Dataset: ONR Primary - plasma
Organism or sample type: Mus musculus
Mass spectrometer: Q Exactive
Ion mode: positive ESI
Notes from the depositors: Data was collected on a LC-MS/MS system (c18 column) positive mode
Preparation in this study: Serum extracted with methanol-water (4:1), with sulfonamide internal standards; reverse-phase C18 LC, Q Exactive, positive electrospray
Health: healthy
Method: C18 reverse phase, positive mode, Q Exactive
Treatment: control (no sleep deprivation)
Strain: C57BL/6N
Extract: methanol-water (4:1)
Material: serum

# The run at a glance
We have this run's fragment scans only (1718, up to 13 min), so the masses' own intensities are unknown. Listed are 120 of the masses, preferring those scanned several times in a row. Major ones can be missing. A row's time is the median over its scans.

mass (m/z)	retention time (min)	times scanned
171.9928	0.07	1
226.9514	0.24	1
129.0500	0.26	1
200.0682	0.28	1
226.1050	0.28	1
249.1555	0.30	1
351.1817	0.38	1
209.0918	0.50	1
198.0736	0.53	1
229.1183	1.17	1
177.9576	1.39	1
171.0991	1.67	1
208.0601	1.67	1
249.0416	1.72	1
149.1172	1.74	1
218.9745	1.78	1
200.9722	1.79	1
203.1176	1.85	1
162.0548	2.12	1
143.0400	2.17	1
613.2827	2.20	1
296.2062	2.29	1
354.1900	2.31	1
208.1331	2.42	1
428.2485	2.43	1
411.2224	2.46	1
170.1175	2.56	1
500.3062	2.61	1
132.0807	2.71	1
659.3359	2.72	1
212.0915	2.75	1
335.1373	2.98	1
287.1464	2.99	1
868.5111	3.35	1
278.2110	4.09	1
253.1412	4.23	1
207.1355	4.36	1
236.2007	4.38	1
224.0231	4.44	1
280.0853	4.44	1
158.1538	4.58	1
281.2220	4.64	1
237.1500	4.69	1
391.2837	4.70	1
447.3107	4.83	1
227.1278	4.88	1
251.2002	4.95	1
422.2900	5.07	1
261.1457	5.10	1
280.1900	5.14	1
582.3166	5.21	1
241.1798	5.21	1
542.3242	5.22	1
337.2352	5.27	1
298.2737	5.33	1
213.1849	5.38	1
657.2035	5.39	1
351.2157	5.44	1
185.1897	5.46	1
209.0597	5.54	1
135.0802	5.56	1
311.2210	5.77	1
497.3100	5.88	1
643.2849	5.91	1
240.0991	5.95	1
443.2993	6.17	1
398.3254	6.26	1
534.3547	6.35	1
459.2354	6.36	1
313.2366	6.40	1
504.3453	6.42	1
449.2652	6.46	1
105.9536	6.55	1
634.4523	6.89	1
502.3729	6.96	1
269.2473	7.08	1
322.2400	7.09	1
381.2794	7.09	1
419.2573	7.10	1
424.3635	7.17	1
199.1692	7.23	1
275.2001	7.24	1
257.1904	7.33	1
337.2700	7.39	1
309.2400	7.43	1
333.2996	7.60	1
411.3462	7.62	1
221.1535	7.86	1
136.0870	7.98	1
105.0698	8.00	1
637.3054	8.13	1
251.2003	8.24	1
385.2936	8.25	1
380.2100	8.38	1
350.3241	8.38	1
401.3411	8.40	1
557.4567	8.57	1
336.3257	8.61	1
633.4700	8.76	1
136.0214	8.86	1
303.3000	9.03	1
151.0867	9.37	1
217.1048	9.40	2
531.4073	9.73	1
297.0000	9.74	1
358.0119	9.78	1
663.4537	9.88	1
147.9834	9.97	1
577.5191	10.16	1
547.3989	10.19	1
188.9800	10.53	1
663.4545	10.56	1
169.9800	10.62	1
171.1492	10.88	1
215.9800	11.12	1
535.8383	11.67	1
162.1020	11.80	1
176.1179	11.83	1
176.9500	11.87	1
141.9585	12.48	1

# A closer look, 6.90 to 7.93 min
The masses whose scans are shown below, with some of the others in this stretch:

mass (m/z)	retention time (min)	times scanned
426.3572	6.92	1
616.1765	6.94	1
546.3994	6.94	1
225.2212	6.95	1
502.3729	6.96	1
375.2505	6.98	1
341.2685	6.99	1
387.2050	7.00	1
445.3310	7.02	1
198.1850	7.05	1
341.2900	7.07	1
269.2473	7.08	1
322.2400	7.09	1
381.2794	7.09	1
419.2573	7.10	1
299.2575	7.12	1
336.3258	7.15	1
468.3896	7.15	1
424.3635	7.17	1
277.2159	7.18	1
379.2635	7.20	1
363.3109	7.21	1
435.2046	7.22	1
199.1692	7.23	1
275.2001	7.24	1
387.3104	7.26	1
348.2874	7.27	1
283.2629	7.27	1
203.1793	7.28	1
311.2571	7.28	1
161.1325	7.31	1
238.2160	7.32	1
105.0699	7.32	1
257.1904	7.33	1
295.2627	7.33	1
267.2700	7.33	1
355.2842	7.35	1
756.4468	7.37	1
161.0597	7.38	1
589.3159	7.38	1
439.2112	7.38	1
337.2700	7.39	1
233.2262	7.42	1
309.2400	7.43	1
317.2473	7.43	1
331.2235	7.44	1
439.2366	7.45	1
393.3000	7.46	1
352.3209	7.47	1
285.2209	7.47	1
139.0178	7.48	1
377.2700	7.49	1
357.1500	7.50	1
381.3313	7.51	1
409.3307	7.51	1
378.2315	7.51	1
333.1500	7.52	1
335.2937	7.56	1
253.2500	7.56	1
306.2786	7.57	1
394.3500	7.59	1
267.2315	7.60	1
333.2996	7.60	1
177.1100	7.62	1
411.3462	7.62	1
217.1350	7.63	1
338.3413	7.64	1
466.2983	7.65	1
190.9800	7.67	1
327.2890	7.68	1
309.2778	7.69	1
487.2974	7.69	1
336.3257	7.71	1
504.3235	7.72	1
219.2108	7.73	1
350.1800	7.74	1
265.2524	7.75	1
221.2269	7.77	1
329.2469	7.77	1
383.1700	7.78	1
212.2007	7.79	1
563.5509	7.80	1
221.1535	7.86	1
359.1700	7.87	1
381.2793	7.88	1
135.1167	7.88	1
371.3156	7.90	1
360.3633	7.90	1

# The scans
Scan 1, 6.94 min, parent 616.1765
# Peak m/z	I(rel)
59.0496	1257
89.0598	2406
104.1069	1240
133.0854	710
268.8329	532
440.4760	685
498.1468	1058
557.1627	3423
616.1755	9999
Small ions: 104.1069 C5H14NO+, 89.0598 C4H9O2+, 59.0496 C3H7O+. Candidate ion formulas, none certain: C28H30N3O13+ 0.25.

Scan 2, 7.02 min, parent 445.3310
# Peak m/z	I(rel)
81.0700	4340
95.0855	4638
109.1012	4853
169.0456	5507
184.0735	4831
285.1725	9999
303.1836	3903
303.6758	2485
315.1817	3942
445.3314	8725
Small ions: 109.1012 C8H13+, 95.0855 C7H11+, 81.0700 C6H9+.

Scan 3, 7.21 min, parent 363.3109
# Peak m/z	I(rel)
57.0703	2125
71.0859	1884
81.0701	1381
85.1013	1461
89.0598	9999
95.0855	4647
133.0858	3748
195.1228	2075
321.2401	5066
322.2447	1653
Tentatively 3,6,9,12-Tetraoxatetracosan-1-ol, CCCCCCCCCCCCOCCOCCOCCOCCO or a related isomer (C20H42O5, [M+H]+). Estimated probability 0.63.
Assigned peaks: 195.1228 C8H19O5+; 95.0855 C7H11+; 85.1013 C6H13+; 81.0701 C6H9+; 71.0859 C5H11+; 57.0703 C4H9+

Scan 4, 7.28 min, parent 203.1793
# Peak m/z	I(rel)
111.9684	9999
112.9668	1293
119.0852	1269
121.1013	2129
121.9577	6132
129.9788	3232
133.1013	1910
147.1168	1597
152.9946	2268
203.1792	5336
The ion is C15H23+. Some main peaks are unassigned, so the spectrum may be mixed.

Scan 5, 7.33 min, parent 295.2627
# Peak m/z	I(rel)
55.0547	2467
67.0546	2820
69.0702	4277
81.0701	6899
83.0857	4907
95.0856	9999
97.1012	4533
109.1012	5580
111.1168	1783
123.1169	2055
The ion is C19H35O2+. Estimated probability 1.00.
Assigned peaks: 123.1169 C9H15+; 111.1168 C8H15+; 109.1012 C8H13+; 97.1012 C7H13+; 95.0856 C7H11+; 83.0857 C6H11+; 81.0701 C6H9+; 69.0702 C5H9+; 67.0546 C5H7+; 55.0547 C4H7+

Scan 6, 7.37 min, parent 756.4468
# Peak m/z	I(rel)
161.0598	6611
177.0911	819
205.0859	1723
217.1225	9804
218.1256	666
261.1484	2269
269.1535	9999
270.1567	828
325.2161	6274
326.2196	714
Ion formula probably C46H62NO8+. Estimated probability 0.64.
Assigned peaks: 325.2161 C22H29O2+; 269.1535 C18H21O2+; 261.1484 C16H21O3+; 217.1225 C14H17O2+; 205.0859 C12H13O3+; 177.0911 C11H13O2+; 161.0598 C10H9O2+

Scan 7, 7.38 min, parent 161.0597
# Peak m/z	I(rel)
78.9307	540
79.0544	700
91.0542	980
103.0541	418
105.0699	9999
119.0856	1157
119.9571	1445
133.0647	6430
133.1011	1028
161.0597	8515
The ion is C10H9O2+. Estimated probability 1.00.
Assigned peaks: 161.0597 precursor; 133.0647 C9H9O+ (loss of CO); 105.0699 C8H9+ (loss of C2O2); 103.0541 C8H7+ (loss of C2H2O2); 91.0542 C7H7+ (loss of C3H2O2); 79.0544 C6H7+ (loss of C4H2O2)

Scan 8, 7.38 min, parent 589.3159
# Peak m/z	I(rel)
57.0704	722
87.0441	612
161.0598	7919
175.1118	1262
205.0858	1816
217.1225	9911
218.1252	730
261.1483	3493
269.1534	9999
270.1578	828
Small ions: 87.0441 C4H7O2+, 57.0704 C4H9+.

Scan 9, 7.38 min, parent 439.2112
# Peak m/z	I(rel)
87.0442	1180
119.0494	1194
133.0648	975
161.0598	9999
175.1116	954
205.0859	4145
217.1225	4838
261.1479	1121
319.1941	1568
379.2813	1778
Ion C26H31O6+, likely [M+H]+ of C26H30O6; structure open. Estimated probability 0.73.
Ranked candidates for C26H30O6 [M+H]+: COc1ccc(C=CC(=O)OCCCCCCOC(=O)C=Cc2ccc(OC)cc2)cc1: 0.16; other: 0.84
Assigned peaks: 261.1479 C16H21O3+; 217.1225 C14H17O2+; 205.0859 C12H13O3+; 175.1116 C12H15O+; 161.0598 C10H9O2+; 133.0648 C9H9O+; 119.0494 C8H7O+; 87.0442 C4H7O2+

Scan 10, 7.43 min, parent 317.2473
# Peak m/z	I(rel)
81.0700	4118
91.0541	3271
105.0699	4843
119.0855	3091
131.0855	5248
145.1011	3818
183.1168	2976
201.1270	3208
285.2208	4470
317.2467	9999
The ion is C21H33O2+. Estimated probability 1.00.
Assigned peaks: 317.2467 precursor; 285.2208 C20H29O+ (loss of CH4O); 201.1270 C14H17O+; 145.1011 C11H13+; 131.0855 C10H11+; 119.0855 C9H11+; 105.0699 C8H9+; 91.0541 C7H7+; 81.0700 C6H9+

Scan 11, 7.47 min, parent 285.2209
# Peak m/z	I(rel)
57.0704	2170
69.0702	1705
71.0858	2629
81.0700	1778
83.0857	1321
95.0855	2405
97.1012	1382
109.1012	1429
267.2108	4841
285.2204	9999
The ion is C20H29O+. Estimated probability 1.00.
Assigned peaks: 285.2204 precursor; 267.2108 C20H27+ (loss of H2O); 109.1012 C8H13+; 97.1012 C7H13+; 95.0855 C7H11+; 83.0857 C6H11+; 81.0700 C6H9+; 71.0858 C5H11+; 69.0702 C5H9+; 57.0704 C4H9+

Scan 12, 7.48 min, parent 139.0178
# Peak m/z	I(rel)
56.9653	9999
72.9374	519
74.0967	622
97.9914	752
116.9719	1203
Reads as inorganic or metal-containing ion. Estimated probability 0.80.

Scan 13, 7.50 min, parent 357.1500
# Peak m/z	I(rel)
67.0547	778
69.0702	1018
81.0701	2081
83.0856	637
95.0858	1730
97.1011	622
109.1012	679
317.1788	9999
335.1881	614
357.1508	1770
Small ions: 109.1012 C8H13+, 97.1011 C7H13+, 95.0858 C7H11+, 83.0856 C6H11+, 81.0701 C6H9+, 69.0702 C5H9+, 67.0547 C5H7+.

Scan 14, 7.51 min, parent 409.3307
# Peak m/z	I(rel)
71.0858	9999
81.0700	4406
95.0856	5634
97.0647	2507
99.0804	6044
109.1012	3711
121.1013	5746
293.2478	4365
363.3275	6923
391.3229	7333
The ion is C25H45O4+. Estimated probability 0.99.
Assigned peaks: 293.2478 C19H33O2+; 121.1013 C9H13+; 109.1012 C8H13+; 99.0804 C6H11O+; 97.0647 C6H9O+; 95.0856 C7H11+; 81.0700 C6H9+; 71.0858 C5H11+

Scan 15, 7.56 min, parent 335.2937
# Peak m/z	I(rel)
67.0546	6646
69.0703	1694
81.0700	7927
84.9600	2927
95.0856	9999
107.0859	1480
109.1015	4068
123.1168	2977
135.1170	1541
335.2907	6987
The ion is C22H39O2+. Estimated probability 1.00.
Assigned peaks: 335.2907 precursor; 135.1170 C10H15+; 123.1168 C9H15+; 109.1015 C8H13+; 107.0859 C8H11+; 95.0856 C7H11+; 81.0700 C6H9+; 69.0703 C5H9+; 67.0546 C5H7+

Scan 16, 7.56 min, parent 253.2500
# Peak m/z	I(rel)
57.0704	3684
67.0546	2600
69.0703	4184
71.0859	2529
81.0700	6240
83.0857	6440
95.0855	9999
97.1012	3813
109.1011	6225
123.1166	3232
No confident match or formula.

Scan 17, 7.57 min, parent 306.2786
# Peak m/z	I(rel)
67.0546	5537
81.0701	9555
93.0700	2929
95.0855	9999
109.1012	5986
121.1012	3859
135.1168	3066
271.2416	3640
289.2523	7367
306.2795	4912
The ion is C20H36NO+. Estimated probability 0.99.
Assigned peaks: 306.2795 precursor; 289.2523 C20H33O+ (loss of NH3); 271.2416 C20H31+ (loss of H2O + NH3); 135.1168 C10H15+; 121.1012 C9H13+; 109.1012 C8H13+; 95.0855 C7H11+; 93.0700 C7H9+; 81.0701 C6H9+; 67.0546 C5H7+

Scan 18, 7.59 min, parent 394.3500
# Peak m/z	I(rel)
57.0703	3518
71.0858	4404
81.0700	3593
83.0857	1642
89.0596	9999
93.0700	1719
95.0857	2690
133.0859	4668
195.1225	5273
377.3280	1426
Ion C21H48NO5+, likely [M+NH4]+ of C21H44O5; structure open. Estimated probability 0.91.
Assigned peaks: 195.1225 C8H19O5+; 95.0857 C7H11+; 93.0700 C7H9+; 83.0857 C6H11+; 81.0700 C6H9+; 71.0858 C5H11+; 57.0703 C4H9+

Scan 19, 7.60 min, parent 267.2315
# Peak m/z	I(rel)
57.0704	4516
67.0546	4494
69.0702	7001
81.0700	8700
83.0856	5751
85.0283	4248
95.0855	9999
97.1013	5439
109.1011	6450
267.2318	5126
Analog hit: FA 18:1 | [M+H-H2O]+ | delta +1.9793 | +O -CH2. Ion formula C17H31O2+. The scaffold is a hypothesis.
Assigned peaks: 267.2318 precursor; 109.1011 C8H13+; 97.1013 C7H13+; 95.0855 C7H11+; 85.0283 C4H5O2+; 83.0856 C6H11+; 81.0700 C6H9+; 69.0702 C5H9+; 67.0546 C5H7+; 57.0704 C4H9+

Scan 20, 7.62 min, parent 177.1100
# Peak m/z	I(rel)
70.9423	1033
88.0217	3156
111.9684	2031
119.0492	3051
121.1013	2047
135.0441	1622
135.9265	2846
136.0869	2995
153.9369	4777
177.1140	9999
No confident match or formula.

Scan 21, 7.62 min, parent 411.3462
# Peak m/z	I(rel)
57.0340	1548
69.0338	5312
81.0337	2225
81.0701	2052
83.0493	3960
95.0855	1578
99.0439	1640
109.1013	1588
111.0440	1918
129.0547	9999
The ion is C25H47O4+. Estimated probability 0.98.
Assigned peaks: 129.0547 C6H9O3+; 111.0440 C6H7O2+; 109.1013 C8H13+; 99.0439 C5H7O2+; 95.0855 C7H11+; 83.0493 C5H7O+; 81.0701 C6H9+; 81.0337 C5H5O+; 69.0338 C4H5O+; 57.0340 C3H5O+

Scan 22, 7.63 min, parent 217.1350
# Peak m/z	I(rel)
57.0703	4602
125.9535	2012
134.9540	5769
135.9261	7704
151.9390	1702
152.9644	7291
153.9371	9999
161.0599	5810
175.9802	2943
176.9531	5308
Small ions: 57.0703 C4H9+.

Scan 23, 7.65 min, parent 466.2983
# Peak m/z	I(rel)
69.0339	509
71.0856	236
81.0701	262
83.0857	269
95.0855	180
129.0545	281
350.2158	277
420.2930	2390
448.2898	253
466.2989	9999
Level 4: C26H44NO4S+.
Assigned peaks: 466.2989 precursor; 448.2898 C26H42NO3S+ (loss of H2O); 420.2930 C25H42NO2S+ (loss of CH2O2); 350.2158 C20H32NO2S+; 129.0545 C6H9O3+; 95.0855 C7H11+; 83.0857 C6H11+; 81.0701 C6H9+; 71.0856 C5H11+; 69.0339 C4H5O+

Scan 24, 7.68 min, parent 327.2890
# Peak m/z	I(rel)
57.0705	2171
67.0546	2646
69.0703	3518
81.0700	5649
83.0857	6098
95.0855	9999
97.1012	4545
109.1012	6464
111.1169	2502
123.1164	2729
The ion is C20H39O3+. Estimated probability 0.99.
Assigned peaks: 123.1164 C9H15+; 111.1169 C8H15+; 109.1012 C8H13+; 97.1012 C7H13+; 95.0855 C7H11+; 83.0857 C6H11+; 81.0700 C6H9+; 69.0703 C5H9+; 67.0546 C5H7+; 57.0705 C4H9+

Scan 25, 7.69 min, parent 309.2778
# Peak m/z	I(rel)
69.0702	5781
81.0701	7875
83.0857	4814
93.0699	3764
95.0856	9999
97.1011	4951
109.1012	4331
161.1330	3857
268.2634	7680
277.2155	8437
The ion is C20H37O2+. Estimated probability 1.00.
Assigned peaks: 161.1330 C12H17+; 109.1012 C8H13+; 97.1011 C7H13+; 95.0856 C7H11+; 93.0699 C7H9+; 83.0857 C6H11+; 81.0701 C6H9+; 69.0702 C5H9+

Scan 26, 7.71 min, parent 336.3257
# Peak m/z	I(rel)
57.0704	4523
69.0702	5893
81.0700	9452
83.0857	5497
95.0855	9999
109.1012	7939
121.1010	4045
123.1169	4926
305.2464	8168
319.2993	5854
A weak lead: FA 22:2 amide, C22H41NO, [M+H]+. Estimated probability 0.91.
Assigned peaks: 319.2993 C22H39O+ (loss of NH3); 123.1169 C9H15+; 121.1010 C9H13+; 109.1012 C8H13+; 95.0855 C7H11+; 83.0857 C6H11+; 81.0700 C6H9+; 69.0702 C5H9+; 57.0704 C4H9+

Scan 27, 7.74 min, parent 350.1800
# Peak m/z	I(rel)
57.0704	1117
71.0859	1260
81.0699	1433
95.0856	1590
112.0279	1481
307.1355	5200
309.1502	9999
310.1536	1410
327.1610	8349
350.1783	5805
Small ions: 95.0856 C7H11+, 81.0699 C6H9+, 71.0859 C5H11+, 57.0704 C4H9+.

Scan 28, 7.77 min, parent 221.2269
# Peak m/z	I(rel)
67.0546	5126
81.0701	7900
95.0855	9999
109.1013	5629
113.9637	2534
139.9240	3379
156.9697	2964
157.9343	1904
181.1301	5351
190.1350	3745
The ion is C16H29+. Estimated probability 0.95.
Assigned peaks: 109.1013 C8H13+; 95.0855 C7H11+; 81.0701 C6H9+; 67.0546 C5H7+

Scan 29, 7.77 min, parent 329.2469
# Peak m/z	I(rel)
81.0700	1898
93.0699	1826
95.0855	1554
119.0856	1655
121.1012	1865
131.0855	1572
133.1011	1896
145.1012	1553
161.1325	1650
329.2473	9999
The ion is C22H33O2+. Estimated probability 1.00.
Assigned peaks: 329.2473 precursor; 161.1325 C12H17+; 145.1012 C11H13+; 133.1011 C10H13+; 131.0855 C10H11+; 121.1012 C9H13+; 119.0856 C9H11+; 95.0855 C7H11+; 93.0699 C7H9+; 81.0700 C6H9+

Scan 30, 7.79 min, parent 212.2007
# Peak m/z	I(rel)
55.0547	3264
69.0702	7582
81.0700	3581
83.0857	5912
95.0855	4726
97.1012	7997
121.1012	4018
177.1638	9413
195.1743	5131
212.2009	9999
The ion is C13H26NO+. Estimated probability 1.00.
Assigned peaks: 212.2009 precursor; 195.1743 C13H23O+ (loss of NH3); 177.1638 C13H21+ (loss of H2O + NH3); 97.1012 C7H13+; 95.0855 C7H11+; 83.0857 C6H11+; 81.0700 C6H9+; 69.0702 C5H9+; 55.0547 C4H7+

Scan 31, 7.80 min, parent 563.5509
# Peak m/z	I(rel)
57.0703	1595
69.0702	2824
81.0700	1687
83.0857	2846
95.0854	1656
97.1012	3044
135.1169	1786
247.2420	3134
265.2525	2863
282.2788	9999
The ion is C36H71N2O2+. Estimated probability 1.00. Class: Fatty Acyls.
Assigned peaks: 282.2788 C18H36NO+; 265.2525 C18H33O+; 247.2420 C18H31+; 135.1169 C10H15+; 97.1012 C7H13+; 95.0854 C7H11+; 83.0857 C6H11+; 81.0700 C6H9+; 69.0702 C5H9+; 57.0703 C4H9+

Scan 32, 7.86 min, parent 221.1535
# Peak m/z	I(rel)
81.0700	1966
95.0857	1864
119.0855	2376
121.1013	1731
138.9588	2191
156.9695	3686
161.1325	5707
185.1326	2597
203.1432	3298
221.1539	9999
Ion C14H21O2+, likely [M+H]+ of C14H20O2; structure open. Estimated probability 0.86.
Ranked candidates for C14H20O2 [M+H]+: C=C1CCCC2(C)CC3OC(=O)CC3CC12: 0.13; other: 0.87
Assigned peaks: 221.1539 precursor; 203.1432 C14H19O+ (loss of H2O); 185.1326 C14H17+ (loss of 2 H2O); 161.1325 C12H17+ (loss of C2H4O2); 121.1013 C9H13+; 119.0855 C9H11+; 95.0857 C7H11+; 81.0700 C6H9+

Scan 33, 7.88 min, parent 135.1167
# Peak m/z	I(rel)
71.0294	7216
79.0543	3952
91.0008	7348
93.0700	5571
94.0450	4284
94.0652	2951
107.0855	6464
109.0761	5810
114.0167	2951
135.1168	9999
The ion is C10H15+.

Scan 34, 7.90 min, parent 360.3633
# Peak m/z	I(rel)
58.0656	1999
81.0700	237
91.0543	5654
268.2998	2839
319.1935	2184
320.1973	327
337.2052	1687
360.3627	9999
Cetalkonium, CCCCCCCCCCCCCCCC[N+](C)(C)Cc1ccccc1 or a close isomer (C25H46N, [M]+). Estimated probability 0.97.
Assigned peaks: 360.3627 precursor; 268.2998 C18H38N+ (loss of C7H8); 91.0543 C7H7+; 81.0700 C6H9+; 58.0656 C3H8N+

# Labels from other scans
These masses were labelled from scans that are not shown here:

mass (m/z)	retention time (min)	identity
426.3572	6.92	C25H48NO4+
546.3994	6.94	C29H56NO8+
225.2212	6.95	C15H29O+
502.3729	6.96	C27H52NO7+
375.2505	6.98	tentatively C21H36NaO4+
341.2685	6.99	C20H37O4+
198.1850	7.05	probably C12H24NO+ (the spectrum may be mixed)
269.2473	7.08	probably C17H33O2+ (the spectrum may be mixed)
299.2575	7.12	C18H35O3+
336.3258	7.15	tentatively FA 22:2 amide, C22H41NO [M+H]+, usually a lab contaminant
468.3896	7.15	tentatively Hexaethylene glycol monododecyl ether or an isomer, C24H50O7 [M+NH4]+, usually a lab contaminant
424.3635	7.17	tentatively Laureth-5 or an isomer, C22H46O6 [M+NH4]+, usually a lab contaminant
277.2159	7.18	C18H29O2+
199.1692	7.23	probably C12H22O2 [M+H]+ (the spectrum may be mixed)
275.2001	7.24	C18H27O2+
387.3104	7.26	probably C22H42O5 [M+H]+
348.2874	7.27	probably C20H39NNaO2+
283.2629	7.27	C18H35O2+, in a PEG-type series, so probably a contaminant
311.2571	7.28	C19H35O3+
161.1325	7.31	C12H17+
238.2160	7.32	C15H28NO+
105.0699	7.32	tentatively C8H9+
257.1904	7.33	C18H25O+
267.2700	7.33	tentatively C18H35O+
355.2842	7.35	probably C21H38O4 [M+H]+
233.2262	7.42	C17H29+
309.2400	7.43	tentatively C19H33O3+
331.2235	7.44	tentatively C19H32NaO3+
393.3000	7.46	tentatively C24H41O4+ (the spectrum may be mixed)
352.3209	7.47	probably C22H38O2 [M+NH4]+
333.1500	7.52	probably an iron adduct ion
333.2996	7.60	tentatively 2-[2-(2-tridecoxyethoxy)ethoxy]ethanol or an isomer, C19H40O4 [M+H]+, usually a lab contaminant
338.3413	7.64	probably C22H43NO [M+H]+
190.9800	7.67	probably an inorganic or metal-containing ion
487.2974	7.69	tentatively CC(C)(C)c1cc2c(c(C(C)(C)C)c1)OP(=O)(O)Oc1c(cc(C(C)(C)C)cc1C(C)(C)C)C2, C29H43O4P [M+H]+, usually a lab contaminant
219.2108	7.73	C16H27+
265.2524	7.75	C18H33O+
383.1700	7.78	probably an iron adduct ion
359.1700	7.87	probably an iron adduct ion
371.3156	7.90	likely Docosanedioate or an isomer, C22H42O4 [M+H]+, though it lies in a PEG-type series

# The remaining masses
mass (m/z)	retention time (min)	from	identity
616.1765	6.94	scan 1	unlabelled
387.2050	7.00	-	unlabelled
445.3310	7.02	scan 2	unlabelled
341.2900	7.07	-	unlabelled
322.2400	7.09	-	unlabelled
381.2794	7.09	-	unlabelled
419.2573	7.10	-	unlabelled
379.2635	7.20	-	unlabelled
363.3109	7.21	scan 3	tentatively 3,6,9,12-Tetraoxatetracosan-1-ol or an isomer, C20H42O5 [M+H]+, usually a lab contaminant
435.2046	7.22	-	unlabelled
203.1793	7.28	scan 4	probably C15H23+ (the spectrum may be mixed)
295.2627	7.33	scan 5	C19H35O2+
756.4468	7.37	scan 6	tentatively C46H62NO8+
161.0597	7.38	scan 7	C10H9O2+
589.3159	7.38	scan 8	unlabelled
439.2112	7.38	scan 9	probably C26H30O6 [M+H]+
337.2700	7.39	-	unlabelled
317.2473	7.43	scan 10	C21H33O2+
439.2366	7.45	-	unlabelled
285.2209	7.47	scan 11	C20H29O+
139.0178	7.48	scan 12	probably an inorganic or metal-containing ion
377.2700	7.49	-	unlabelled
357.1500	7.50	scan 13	unlabelled
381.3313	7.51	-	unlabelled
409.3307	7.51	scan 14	C25H45O4+
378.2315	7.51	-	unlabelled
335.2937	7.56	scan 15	C22H39O2+
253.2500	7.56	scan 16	unlabelled
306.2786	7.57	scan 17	C20H36NO+
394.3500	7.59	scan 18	probably C21H44O5 [M+NH4]+
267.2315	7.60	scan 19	C17H31O2+
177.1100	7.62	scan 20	unlabelled
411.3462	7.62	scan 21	C25H47O4+
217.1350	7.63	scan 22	unlabelled
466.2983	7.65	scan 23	C26H44NO4S+
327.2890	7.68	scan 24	C20H39O3+, in a PEG-type series, so probably a contaminant
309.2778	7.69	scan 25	C20H37O2+
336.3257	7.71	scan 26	tentatively FA 22:2 amide, C22H41NO [M+H]+, usually a lab contaminant
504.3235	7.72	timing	probably [M+NH4]+ of the molecule that gives 487.2974 (C29H43O4P), usually a lab contaminant
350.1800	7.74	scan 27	unlabelled
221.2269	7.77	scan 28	C16H29+
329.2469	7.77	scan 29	C22H33O2+
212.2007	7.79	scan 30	C13H26NO+
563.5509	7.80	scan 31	C36H71N2O2+
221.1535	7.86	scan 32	probably C14H20O2 [M+H]+
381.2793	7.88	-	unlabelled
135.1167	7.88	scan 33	probably C10H15+
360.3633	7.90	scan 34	Cetalkonium or an isomer, C25H46N [M]+, usually a lab contaminant

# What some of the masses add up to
- At 7.69 min, 2 masses probably come from one molecule, tentatively CC(C)(C)c1cc2c(c(C(C)(C)C)c1)OP(=O)(O)Oc1c(cc(C(C)(C)C)cc1C(C)(C)C)C2 (C29H43O4P), usually a lab contaminant: 487.2974 [M+H]+ and 504.3235 [M+NH4]+.